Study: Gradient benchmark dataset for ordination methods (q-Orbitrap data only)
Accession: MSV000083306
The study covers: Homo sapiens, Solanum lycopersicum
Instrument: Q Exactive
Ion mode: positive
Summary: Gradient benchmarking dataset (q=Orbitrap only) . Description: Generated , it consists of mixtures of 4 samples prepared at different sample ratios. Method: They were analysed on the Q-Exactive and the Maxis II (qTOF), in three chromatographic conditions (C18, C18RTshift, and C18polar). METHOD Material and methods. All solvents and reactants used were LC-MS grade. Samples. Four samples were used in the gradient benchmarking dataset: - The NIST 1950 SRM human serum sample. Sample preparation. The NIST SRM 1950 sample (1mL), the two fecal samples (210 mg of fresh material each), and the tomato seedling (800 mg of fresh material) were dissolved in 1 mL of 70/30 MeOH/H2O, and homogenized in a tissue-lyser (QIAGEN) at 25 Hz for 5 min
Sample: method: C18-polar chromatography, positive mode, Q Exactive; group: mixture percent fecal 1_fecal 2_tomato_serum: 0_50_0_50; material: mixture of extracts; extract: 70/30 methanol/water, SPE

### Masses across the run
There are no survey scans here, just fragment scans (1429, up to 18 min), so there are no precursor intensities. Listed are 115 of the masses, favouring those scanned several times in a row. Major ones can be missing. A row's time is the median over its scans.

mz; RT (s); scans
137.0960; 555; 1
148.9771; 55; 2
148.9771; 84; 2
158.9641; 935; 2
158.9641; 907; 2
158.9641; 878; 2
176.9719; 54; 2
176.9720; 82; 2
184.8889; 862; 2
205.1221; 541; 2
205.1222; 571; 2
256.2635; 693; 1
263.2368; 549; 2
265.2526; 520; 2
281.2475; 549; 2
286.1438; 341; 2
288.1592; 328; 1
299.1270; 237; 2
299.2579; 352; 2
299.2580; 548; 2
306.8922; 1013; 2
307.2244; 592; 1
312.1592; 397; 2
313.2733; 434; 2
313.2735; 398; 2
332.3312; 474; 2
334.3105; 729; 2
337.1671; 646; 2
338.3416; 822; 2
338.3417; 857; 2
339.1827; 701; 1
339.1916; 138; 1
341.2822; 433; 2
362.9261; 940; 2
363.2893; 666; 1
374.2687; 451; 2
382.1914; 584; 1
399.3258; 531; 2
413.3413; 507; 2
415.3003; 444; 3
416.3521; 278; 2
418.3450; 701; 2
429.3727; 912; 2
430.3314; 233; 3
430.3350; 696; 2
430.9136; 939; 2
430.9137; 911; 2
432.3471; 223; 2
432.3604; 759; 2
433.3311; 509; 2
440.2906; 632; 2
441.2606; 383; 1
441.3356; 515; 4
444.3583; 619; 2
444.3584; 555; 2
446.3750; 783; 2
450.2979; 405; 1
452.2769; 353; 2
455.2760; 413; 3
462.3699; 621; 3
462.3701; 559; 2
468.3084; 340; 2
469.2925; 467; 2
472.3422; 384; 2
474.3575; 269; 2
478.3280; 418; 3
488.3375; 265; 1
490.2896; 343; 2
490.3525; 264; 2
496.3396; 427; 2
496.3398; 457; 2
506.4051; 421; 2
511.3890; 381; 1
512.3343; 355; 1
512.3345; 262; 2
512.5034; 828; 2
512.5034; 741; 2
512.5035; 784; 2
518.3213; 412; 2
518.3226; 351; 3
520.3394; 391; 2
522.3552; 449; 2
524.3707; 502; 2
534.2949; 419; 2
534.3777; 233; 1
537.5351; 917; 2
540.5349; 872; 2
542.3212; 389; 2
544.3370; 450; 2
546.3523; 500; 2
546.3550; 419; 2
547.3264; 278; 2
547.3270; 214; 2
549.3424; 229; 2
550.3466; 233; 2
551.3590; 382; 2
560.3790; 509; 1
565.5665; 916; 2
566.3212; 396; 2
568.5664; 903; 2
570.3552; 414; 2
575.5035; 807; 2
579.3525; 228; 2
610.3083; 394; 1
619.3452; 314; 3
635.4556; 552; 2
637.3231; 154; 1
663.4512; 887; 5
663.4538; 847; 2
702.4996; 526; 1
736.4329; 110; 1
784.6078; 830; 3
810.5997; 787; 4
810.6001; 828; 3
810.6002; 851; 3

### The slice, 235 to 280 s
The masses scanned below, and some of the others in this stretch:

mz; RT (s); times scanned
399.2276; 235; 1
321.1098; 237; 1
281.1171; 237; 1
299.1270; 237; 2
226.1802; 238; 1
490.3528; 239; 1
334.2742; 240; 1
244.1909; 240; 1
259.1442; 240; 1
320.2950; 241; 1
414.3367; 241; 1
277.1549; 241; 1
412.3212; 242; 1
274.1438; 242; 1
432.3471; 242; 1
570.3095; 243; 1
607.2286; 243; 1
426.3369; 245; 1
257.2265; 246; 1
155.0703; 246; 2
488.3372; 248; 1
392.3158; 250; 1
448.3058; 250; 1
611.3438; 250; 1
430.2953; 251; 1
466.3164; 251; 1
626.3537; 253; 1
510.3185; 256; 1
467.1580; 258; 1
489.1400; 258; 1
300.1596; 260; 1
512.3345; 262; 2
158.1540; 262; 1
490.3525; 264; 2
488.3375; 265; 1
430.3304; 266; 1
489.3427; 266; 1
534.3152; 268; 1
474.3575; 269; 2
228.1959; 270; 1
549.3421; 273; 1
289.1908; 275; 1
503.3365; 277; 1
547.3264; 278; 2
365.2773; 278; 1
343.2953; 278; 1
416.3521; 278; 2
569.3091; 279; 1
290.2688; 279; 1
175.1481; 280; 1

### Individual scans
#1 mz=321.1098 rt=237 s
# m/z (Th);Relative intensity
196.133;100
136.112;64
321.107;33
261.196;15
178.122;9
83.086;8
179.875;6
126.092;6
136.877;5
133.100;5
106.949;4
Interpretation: Composition C18H18NaO4+; not identified further. Another ion of the same compound would help confirm this. Much of the strong signal is not assigned to this ion.

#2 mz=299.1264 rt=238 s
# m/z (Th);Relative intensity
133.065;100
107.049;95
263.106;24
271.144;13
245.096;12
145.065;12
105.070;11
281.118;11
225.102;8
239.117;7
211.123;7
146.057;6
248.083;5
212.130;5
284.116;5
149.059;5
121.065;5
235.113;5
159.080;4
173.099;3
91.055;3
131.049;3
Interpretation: [M+H]+ of C18H18O4: Enterolactone, O=C1OCC(Cc2cccc(O)c2)C1Cc1cccc(O)c1, or an isomer much like it. (p = 0.91). Class: Furanoid lignans.
Ranked candidates for C18H18O4 [M+H]+:
Enterolactone, O=C1OCC(Cc2cccc(O)c2)C1Cc1cccc(O)c1, p=0.44
none of these, p=0.56
Peak assignments:
m/z 105.070 C8H9+
m/z 107.049 C7H7O+
m/z 121.065 C8H9O+
m/z 133.065 C9H9O+
m/z 145.065 C10H9O+
m/z 149.059 C9H9O2+
m/z 245.096 C18H13O+
m/z 263.106 C18H15O2+
m/z 281.118 C18H17O3+

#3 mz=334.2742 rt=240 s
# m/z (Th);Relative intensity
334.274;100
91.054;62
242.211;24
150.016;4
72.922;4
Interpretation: C21H36NO2+; most likely C21H36NO2 as [M]+. No structure assigned. (p = 0.74).
Ranked candidates:
benzyl-(2-decoxy-2-oxoethyl)-dimethylazanium, CCCCCCCCCCOC(=O)C[N+](C)(C)Cc1ccccc1 as [M]+, p=0.36
benzyl N-tridecylcarbamate, CCCCCCCCCCCCCNC(=O)OCc1ccccc1 as [M+H]+, p=0.12
benzyl-dimethyl-(3-nonoxy-3-oxopropyl)azanium, CCCCCCCCCOC(=O)CC[N+](C)(C)Cc1ccccc1 as [M]+, p=0.05
none of these, p=0.47
Peak assignments:
m/z 91.054 C7H7+
m/z 242.211 C14H28NO2+
m/z 334.274 precursor

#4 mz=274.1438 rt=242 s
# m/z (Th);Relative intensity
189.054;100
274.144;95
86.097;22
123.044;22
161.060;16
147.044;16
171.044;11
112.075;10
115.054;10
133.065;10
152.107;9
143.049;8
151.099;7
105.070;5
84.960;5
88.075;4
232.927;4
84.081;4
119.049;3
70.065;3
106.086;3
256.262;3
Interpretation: [M+H]+ of C16H19NO3; a weak lead is O=C(C=CC=Cc1ccc(O)c(O)c1)N1CCCCC1 or something close to it. (p = 0.51).
Ranked candidates for C16H19NO3 [M+H]+:
O=C(C=CC=Cc1ccc(O)c(O)c1)N1CCCCC1, p=0.37
O=C(C=CC=Cc1cccc(O)c1O)N1CCCCC1 (in silico), p=0.03
none of these, p=0.60
Peak assignments:
m/z 86.097 C5H12N+
m/z 88.075 C4H10NO+
m/z 105.070 C8H9+
m/z 112.075 C6H10NO+
m/z 115.054 C9H7+
m/z 123.044 C7H7O2+
m/z 133.065 C9H9O+
m/z 143.049 C10H7O+
m/z 147.044 C9H7O2+
m/z 152.107 C9H14NO+
m/z 161.060 C10H9O2+
m/z 171.044 C11H7O2+
m/z 189.054 C11H9O3+
m/z 274.144 precursor

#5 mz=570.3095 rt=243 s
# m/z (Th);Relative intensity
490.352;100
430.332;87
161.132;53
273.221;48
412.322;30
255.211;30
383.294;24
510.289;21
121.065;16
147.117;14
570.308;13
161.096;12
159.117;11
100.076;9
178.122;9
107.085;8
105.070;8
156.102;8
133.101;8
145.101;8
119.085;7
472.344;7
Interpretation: C29H48NO8S+; most likely C29H47NO8S as [M+H]+. No structure assigned. (p = 0.83). Class: Steroids and steroid derivatives.
Peak assignments:
m/z 100.076 C5H10NO+
m/z 105.070 C8H9+
m/z 107.085 C8H11+
m/z 119.085 C9H11+
m/z 121.065 C8H9O+
m/z 133.101 C10H13+
m/z 145.101 C11H13+
m/z 147.117 C11H15+
m/z 156.102 C8H14NO2+
m/z 159.117 C12H15+
m/z 161.096 C11H13O+
m/z 161.132 C12H17+
m/z 178.122 C11H16NO+
m/z 255.211 C19H27+
m/z 273.221 C19H29O+
m/z 383.294 C26H39O2+
m/z 412.322 C27H42NO2+
m/z 430.332 C27H44NO3+
m/z 490.352 C29H48NO5+
m/z 510.289 C27H44NO6S+
m/z 570.308 precursor

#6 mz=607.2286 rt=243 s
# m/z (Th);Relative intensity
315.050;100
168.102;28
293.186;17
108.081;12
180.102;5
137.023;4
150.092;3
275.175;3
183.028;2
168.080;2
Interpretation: Small ions: 168.102 C9H14NO2+, 108.081 C7H10N+.

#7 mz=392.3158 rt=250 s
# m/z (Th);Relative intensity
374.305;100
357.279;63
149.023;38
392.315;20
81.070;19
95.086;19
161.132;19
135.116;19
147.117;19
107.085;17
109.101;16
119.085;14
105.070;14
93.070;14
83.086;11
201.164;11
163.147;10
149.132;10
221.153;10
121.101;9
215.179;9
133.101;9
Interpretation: [M+H]+ of C24H41NO3; a weak lead is CC(CCC(=O)O)C1CCC2C3C(O)CC4CC(N)CCC4(C)C3CCC12C or something close to it. (p = 0.50). Class: Steroids and steroid derivatives.
Ranked candidates for C24H41NO3 [M+H]+:
CC(CCC(=O)O)C1CCC2C3C(O)CC4CC(N)CCC4(C)C3CCC12C, p=0.06
CC(CCC(=O)O)C1CCC2C3CCC4CC(N)CCC4(C)C3CC(O)C12C, p=0.06
none of these, p=0.88
Peak assignments:
m/z 81.070 C6H9+
m/z 83.086 C6H11+
m/z 93.070 C7H9+
m/z 95.086 C7H11+
m/z 105.070 C8H9+
m/z 107.085 C8H11+
m/z 109.101 C8H13+
m/z 119.085 C9H11+
m/z 121.101 C9H13+
m/z 133.101 C10H13+
m/z 135.116 C10H15+
m/z 147.117 C11H15+
m/z 149.023 C8H5O3+
m/z 149.132 C11H17+
m/z 161.132 C12H17+
m/z 163.147 C12H19+
m/z 201.164 C15H21+
m/z 215.179 C16H23+
m/z 221.153 C14H21O2+
m/z 357.279 C24H37O2+
m/z 374.305 C24H40NO2+
m/z 392.315 precursor

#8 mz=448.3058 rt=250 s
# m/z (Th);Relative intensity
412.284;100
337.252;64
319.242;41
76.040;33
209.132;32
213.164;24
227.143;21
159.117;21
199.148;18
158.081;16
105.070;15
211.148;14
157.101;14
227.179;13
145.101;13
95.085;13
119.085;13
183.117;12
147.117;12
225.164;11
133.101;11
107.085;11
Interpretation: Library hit: glycocholic acid; C26H43NO6; [M+H-H2O]+; CC(CCC(=O)NCC(=O)O)C1CCC2C3C(O)CC4CC(O)CCC4(C)C3CC(O)C12C. Isomers are not excluded. Class: Lipids and lipid-like molecules / Steroids and steroid derivatives.
Peak assignments:
m/z 76.040 C2H6NO2+
m/z 95.085 C7H11+
m/z 105.070 C8H9+
m/z 107.085 C8H11+
m/z 119.085 C9H11+
m/z 133.101 C10H13+
m/z 145.101 C11H13+
m/z 147.117 C11H15+
m/z 157.101 C12H13+
m/z 158.081 C7H12NO3+ (*C(C)CCC(=O)NCC(=O)O)
m/z 159.117 C12H15+
m/z 183.117 C14H15+
m/z 199.148 C15H19+
m/z 209.132 C16H17+
m/z 211.148 C16H19+
m/z 213.164 C16H21+
m/z 225.164 C17H21+
m/z 227.143 C16H19O+
m/z 227.179 C17H23+
m/z 319.242 C24H31+
m/z 337.252 C24H33O+
m/z 412.284 C26H38NO3+

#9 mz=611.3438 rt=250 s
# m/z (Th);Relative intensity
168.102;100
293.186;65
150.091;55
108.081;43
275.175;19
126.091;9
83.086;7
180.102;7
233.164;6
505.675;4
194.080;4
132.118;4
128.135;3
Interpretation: C33H47N4O7+; most likely C33H46N4O7 as [M+H]+. No structure assigned. (p = 0.84). Class: Tetrapyrroles and derivatives.
Peak assignments:
m/z 83.086 C6H11+
m/z 108.081 C7H10N+
m/z 126.091 C7H12NO+
m/z 150.091 C9H12NO+
m/z 168.102 C9H14NO2+
m/z 180.102 C10H14NO2+
m/z 194.080 C10H12NO3+
m/z 233.164 C14H21N2O+
m/z 275.175 C16H23N2O2+
m/z 293.186 C16H25N2O3+

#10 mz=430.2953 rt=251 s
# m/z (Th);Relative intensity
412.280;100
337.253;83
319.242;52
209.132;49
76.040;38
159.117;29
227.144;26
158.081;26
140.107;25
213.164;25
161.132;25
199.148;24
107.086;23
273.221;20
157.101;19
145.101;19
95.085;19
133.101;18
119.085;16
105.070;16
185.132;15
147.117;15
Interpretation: Elutes with scan 8, and the two masses fit one molecule, C26H43NO6, as [M+H-H2O]+ there and [M+H-2H2O]+ here. So this ion is probably C26H40NO4+.
Peak assignments:
m/z 76.040 C2H6NO2+
m/z 95.085 C7H11+
m/z 105.070 C8H9+
m/z 107.086 C8H11+
m/z 119.085 C9H11+
m/z 133.101 C10H13+
m/z 140.107 C8H14NO+
m/z 145.101 C11H13+
m/z 147.117 C11H15+
m/z 157.101 C12H13+
m/z 158.081 C7H12NO3+
m/z 159.117 C12H15+
m/z 161.132 C12H17+
m/z 185.132 C14H17+
m/z 199.148 C15H19+
m/z 209.132 C16H17+
m/z 213.164 C16H21+
m/z 227.144 C16H19O+
m/z 273.221 C19H29O+
m/z 319.242 C24H31+
m/z 337.253 C24H33O+

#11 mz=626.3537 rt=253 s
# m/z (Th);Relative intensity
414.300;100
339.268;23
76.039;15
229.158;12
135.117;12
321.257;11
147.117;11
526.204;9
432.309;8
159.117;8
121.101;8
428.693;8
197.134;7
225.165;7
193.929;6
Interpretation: C32H52NO11+; most likely C32H51NO11 as [M+H]+. No structure assigned. (p = 0.89). Class: Steroids and steroid derivatives.
Ranked candidates for C32H51NO11 [M+H]+:
Glycochenodeoxycholic acid 3-glucuronide, CC(CCC(=O)NCC(=O)O)C1CCC2C3C(O)CC4CC(OC5OC(C(=O)O)C(O)C(O)C5O)CCC4(C)C3CCC12C, p=0.24
CC(CCC(=O)NCC(=O)O)C1CCC2C3CCC4CC(OC5OC(C(=O)O)C(O)C(O)C5O)CCC4(C)C3CC(O)C12C (in silico), p=0.11
none of these, p=0.65
Peak assignments:
m/z 76.039 C2H6NO2+
m/z 121.101 C9H13+
m/z 135.117 C10H15+
m/z 147.117 C11H15+
m/z 159.117 C12H15+
m/z 225.165 C17H21+
m/z 229.158 C16H21O+
m/z 321.257 C24H33+
m/z 339.268 C24H35O+
m/z 414.300 C26H40NO3+

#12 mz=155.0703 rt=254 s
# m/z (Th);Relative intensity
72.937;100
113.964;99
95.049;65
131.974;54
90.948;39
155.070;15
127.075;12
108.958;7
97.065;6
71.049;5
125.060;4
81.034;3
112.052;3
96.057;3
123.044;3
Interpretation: Composition C8H11O3+; not identified further. Much of the strong signal is not assigned to this ion.

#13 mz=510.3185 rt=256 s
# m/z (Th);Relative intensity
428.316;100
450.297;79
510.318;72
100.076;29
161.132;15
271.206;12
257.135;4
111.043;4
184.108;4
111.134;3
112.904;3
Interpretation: C29H45NNaO5+; most likely C29H45NO5 as [M+Na]+. No structure assigned. Another ion of the same compound would help confirm this. (p = 0.77).
Peak assignments:
m/z 100.076 C5H10NO+
m/z 161.132 C12H17+
m/z 257.135 C11H22NaO5+
m/z 271.206 C19H27O+
m/z 428.316 C27H42NO3+
m/z 450.297 C27H41NNaO3+
m/z 510.318 precursor

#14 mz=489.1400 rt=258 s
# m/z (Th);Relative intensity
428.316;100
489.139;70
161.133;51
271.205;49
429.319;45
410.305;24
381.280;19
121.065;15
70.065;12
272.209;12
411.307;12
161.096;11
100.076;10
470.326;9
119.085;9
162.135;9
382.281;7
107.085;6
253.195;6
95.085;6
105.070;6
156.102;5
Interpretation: Composition C22H27ClN2NaO7+; not identified further. Another ion of the same compound would help confirm this.

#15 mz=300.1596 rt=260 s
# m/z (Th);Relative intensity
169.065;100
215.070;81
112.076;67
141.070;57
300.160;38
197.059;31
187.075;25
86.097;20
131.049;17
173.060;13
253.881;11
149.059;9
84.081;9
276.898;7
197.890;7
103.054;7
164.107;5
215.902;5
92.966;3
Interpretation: Tentatively O=C(C=CC=CC=Cc1ccc(O)c(O)c1)N1CCCCC1 (C18H21NO3, [M+H]+). (p = 0.65).
Ranked candidates for C18H21NO3 [M+H]+:
O=C(C=CC=CC=Cc1ccc(O)c(O)c1)N1CCCCC1, p=0.65
none of these, p=0.35
Peak assignments:
m/z 84.081 C5H10N+
m/z 86.097 C5H12N+
m/z 103.054 C8H7+
m/z 112.076 C6H10NO+
m/z 131.049 C9H7O+
m/z 141.070 C11H9+
m/z 149.059 C9H9O2+
m/z 164.107 C10H14NO+
m/z 169.065 C12H9O+
m/z 173.060 C11H9O2+
m/z 187.075 C12H11O2+
m/z 197.059 C13H9O2+
m/z 215.070 C13H11O3+
m/z 300.160 precursor

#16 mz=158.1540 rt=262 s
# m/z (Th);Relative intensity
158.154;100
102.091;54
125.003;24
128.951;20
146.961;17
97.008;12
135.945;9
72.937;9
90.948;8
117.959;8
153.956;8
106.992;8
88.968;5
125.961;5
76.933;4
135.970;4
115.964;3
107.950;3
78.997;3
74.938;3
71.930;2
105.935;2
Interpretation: Tentative composition C9H20NO+.

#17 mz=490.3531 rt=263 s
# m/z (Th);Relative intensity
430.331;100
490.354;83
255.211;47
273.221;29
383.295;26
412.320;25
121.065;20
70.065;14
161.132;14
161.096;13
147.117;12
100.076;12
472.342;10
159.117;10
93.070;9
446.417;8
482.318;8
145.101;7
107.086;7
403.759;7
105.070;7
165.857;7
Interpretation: Composition C29H48NO5+; not identified further. (p = 1.00). Class: Steroids and steroid derivatives.
Peak assignments:
m/z 70.065 C4H8N+
m/z 93.070 C7H9+
m/z 100.076 C5H10NO+
m/z 105.070 C8H9+
m/z 107.086 C8H11+
m/z 121.065 C8H9O+
m/z 145.101 C11H13+
m/z 147.117 C11H15+
m/z 159.117 C12H15+
m/z 161.096 C11H13O+
m/z 161.132 C12H17+
m/z 255.211 C19H27+
m/z 273.221 C19H29O+
m/z 383.295 C26H39O2+
m/z 412.320 C27H42NO2+
m/z 430.331 C27H44NO3+
m/z 472.342 C29H46NO4+
m/z 490.354 precursor

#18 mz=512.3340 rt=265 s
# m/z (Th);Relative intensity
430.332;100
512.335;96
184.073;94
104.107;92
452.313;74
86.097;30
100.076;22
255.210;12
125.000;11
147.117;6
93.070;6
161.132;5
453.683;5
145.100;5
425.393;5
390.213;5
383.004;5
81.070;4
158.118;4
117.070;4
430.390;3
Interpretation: Composition C24H51NO8P+; not identified further. (p = 0.97). Class: Glycerophospholipids. Another ion of the same compound would help confirm this.
Peak assignments:
m/z 81.070 C6H9+
m/z 86.097 C5H12N+
m/z 93.070 C7H9+
m/z 100.076 C5H10NO+
m/z 104.107 C5H14NO+
m/z 117.070 C9H9+
m/z 125.000 C2H6O4P+
m/z 145.100 C11H13+
m/z 147.117 C11H15+
m/z 158.118 C8H16NO2+
m/z 161.132 C12H17+
m/z 184.073 C5H15NO4P+
m/z 452.313 C22H47NO6P+
m/z 512.335 precursor

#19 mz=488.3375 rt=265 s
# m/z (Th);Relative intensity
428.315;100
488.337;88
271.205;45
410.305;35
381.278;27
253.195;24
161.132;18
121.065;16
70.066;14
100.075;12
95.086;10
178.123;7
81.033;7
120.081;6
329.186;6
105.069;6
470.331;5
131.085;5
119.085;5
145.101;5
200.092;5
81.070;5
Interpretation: Composition C29H46NO5+; not identified further. (p = 1.00). Class: Steroids and steroid derivatives.
Peak assignments:
m/z 70.066 C4H8N+
m/z 81.033 C5H5O+
m/z 81.070 C6H9+
m/z 95.086 C7H11+
m/z 100.075 C5H10NO+
m/z 105.069 C8H9+
m/z 119.085 C9H11+
m/z 120.081 C8H10N+
m/z 121.065 C8H9O+
m/z 131.085 C10H11+
m/z 145.101 C11H13+
m/z 161.132 C12H17+
m/z 178.123 C11H16NO+
m/z 200.092 C9H14NO4+
m/z 253.195 C19H25+
m/z 271.205 C19H27O+
m/z 381.278 C26H37O2+
m/z 410.305 C27H40NO2+
m/z 428.315 C27H42NO3+
m/z 488.337 precursor

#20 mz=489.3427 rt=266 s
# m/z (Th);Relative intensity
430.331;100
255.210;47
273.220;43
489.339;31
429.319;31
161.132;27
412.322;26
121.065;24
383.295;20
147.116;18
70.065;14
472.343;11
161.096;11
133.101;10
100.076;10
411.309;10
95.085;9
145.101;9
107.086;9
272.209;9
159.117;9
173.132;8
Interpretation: Small ions: 173.132 C13H17+, 161.132 C12H17+, 159.117 C12H15+, 147.116 C11H15+, 145.101 C11H13+, 133.101 C10H13+, 121.065 C8H9O+, 107.086 C8H11+, 100.076 C5H10NO+, 95.085 C7H11+, 70.065 C4H8N+.

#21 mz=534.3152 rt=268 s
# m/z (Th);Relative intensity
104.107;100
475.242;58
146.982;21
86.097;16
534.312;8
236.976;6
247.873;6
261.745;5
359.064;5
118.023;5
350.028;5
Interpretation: Tentatively the lipid LPC 16:0;O (C24H50NO8P, [M+Na]+). (p = 0.95).
Peak assignments:
m/z 86.097 C5H12N+
m/z 104.107 C5H14NO+
m/z 146.982 C2H5NaO4P+
m/z 236.976 C4H7NaO8P+
m/z 475.242 C21H41NaO8P+
m/z 534.312 precursor

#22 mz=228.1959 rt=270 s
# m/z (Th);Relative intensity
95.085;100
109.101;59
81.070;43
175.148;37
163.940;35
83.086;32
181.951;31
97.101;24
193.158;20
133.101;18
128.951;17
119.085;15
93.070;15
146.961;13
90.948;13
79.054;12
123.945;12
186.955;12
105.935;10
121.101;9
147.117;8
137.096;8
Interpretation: Composition C13H26NO2+; not identified further. (p = 1.00). Class: Fatty Acyls.
Peak assignments:
m/z 79.054 C6H7+
m/z 81.070 C6H9+
m/z 83.086 C6H11+
m/z 93.070 C7H9+
m/z 95.085 C7H11+
m/z 97.101 C7H13+
m/z 109.101 C8H13+
m/z 119.085 C9H11+
m/z 121.101 C9H13+
m/z 133.101 C10H13+
m/z 147.117 C11H15+
m/z 175.148 C13H19+
m/z 193.158 C13H21O+

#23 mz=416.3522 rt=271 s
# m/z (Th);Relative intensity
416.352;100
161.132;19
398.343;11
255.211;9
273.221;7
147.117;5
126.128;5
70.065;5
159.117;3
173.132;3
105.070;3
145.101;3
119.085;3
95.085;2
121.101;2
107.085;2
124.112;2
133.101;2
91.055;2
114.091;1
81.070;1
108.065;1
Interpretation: Tomatidine, C27H45NO2, [M+H]+, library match (level 2). SMILES CC1CCC2(NC1)OC1CC3C4CCC5CC(O)CCC5(C)C4CCC3(C)C1C2C. Belongs to Lipids and lipid-like molecules > Steroids and steroid derivatives.
Peak assignments:
m/z 70.065 C4H8N+
m/z 107.085 C8H11+
m/z 114.091 C6H12NO+
m/z 124.112 C8H14N+
m/z 126.128 C8H16N+
m/z 145.101 C11H13+
m/z 147.117 C11H15+
m/z 159.117 C12H15+
m/z 161.132 C12H17+
m/z 255.211 C19H27+
m/z 273.221 C19H29O+
m/z 416.352 precursor

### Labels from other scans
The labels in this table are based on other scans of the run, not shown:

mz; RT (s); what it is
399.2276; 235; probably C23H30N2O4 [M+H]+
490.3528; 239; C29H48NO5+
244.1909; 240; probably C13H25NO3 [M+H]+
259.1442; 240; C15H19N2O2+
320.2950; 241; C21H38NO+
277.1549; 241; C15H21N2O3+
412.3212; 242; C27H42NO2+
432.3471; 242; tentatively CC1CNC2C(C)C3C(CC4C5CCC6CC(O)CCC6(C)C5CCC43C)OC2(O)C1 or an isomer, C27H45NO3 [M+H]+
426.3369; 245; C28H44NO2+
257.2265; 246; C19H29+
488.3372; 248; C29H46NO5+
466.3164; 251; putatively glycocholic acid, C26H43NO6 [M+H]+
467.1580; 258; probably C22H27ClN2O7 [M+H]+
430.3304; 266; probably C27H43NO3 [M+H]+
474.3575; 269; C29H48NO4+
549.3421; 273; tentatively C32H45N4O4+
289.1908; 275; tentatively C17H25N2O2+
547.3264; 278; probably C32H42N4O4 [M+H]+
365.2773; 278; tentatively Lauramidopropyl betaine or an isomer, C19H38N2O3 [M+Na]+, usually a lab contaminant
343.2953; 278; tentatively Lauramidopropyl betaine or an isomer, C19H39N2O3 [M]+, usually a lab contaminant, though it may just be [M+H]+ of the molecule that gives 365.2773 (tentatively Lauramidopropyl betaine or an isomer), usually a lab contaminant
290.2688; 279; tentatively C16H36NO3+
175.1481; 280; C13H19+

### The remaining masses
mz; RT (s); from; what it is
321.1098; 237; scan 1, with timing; probably [M+Na]+ of the molecule that gives 299.1270 (Enterolactone or an isomer)
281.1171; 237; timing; probably [M+H-H2O]+ of the molecule that gives 299.1270 (Enterolactone or an isomer)
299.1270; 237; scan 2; Enterolactone or an isomer, C18H18O4 [M+H]+
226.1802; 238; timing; probably [M+H-H2O]+ of the molecule that gives 244.1909 (C13H25NO3)
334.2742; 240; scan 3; probably C21H36NO2 [M]+
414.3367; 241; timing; probably [M+H-H2O]+ of the molecule that gives 432.3471 (C27H45NO3)
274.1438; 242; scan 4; tentatively O=C(C=CC=Cc1ccc(O)c(O)c1)N1CCCCC1 or an isomer, C16H19NO3 [M+H]+
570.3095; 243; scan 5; probably C29H47NO8S [M+H]+
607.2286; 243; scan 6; unlabelled
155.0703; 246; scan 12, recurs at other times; probably C8H11O3+ (the spectrum may be mixed) (perhaps background, or a peak's tail)
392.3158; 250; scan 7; tentatively CC(CCC(=O)O)C1CCC2C3C(O)CC4CC(N)CCC4(C)C3CCC12C or an isomer, C24H41NO3 [M+H]+
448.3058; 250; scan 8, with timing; probably [M+H-H2O]+ of the molecule that gives 466.3164 (putatively glycocholic acid)
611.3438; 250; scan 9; probably C33H46N4O7 [M+H]+
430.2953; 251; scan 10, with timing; probably [M+H-2H2O]+ of the molecule that gives 466.3164 (putatively glycocholic acid)
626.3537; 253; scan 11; probably C32H51NO11 [M+H]+
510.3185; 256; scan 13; probably C29H45NO5 [M+Na]+
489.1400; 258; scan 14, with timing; probably [M+Na]+ of the molecule that gives 467.1580 (C22H27ClN2O7)
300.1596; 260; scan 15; tentatively O=C(C=CC=CC=Cc1ccc(O)c(O)c1)N1CCCCC1, C18H21NO3 [M+H]+
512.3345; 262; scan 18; probably C24H51NO8P+
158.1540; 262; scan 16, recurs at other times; tentatively C9H20NO+ (perhaps background, or a peak's tail)
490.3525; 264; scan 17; C29H48NO5+
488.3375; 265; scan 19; C29H46NO5+
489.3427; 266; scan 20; unlabelled
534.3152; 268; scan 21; tentatively LPC 16:0;O, C24H50NO8P [M+Na]+
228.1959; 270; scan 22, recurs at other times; C13H26NO2+ (perhaps background, or a peak's tail)
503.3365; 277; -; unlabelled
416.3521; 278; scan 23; putatively Tomatidine, C27H45NO2 [M+H]+
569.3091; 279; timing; probably [M+Na]+ of the molecule that gives 547.3264 (C32H42N4O4)

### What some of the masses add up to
- At 237 s, 3 masses probably come from one molecule, Enterolactone or an isomer (C18H18O4): 299.1270 [M+H]+, 321.1098 [M+Na]+ and 281.1171 [M+H-H2O]+.
- At 240 s, 2 masses probably come from one molecule, C13H25NO3: 244.1909 [M+H]+ and 226.1802 [M+H-H2O]+.
- At 242 s, 2 masses probably come from one molecule, tentatively CC1CNC2C(C)C3C(CC4C5CCC6CC(O)CCC6(C)C5CCC43C)OC2(O)C1 or an isomer (C27H45NO3): 432.3471 [M+H]+ and 414.3367 [M+H-H2O]+.
- At 251 s, 3 masses probably come from one molecule, putatively glycocholic acid (C26H43NO6): 466.3164 [M+H]+, 448.3058 [M+H-H2O]+ and 430.2953 [M+H-2H2O]+.
- At 258 s, 2 masses probably come from one molecule, C22H27ClN2O7: 467.1580 [M+H]+ and 489.1400 [M+Na]+.
- At 278 s, 2 masses probably come from one molecule, C32H42N4O4: 547.3264 [M+H]+ and 569.3091 [M+Na]+.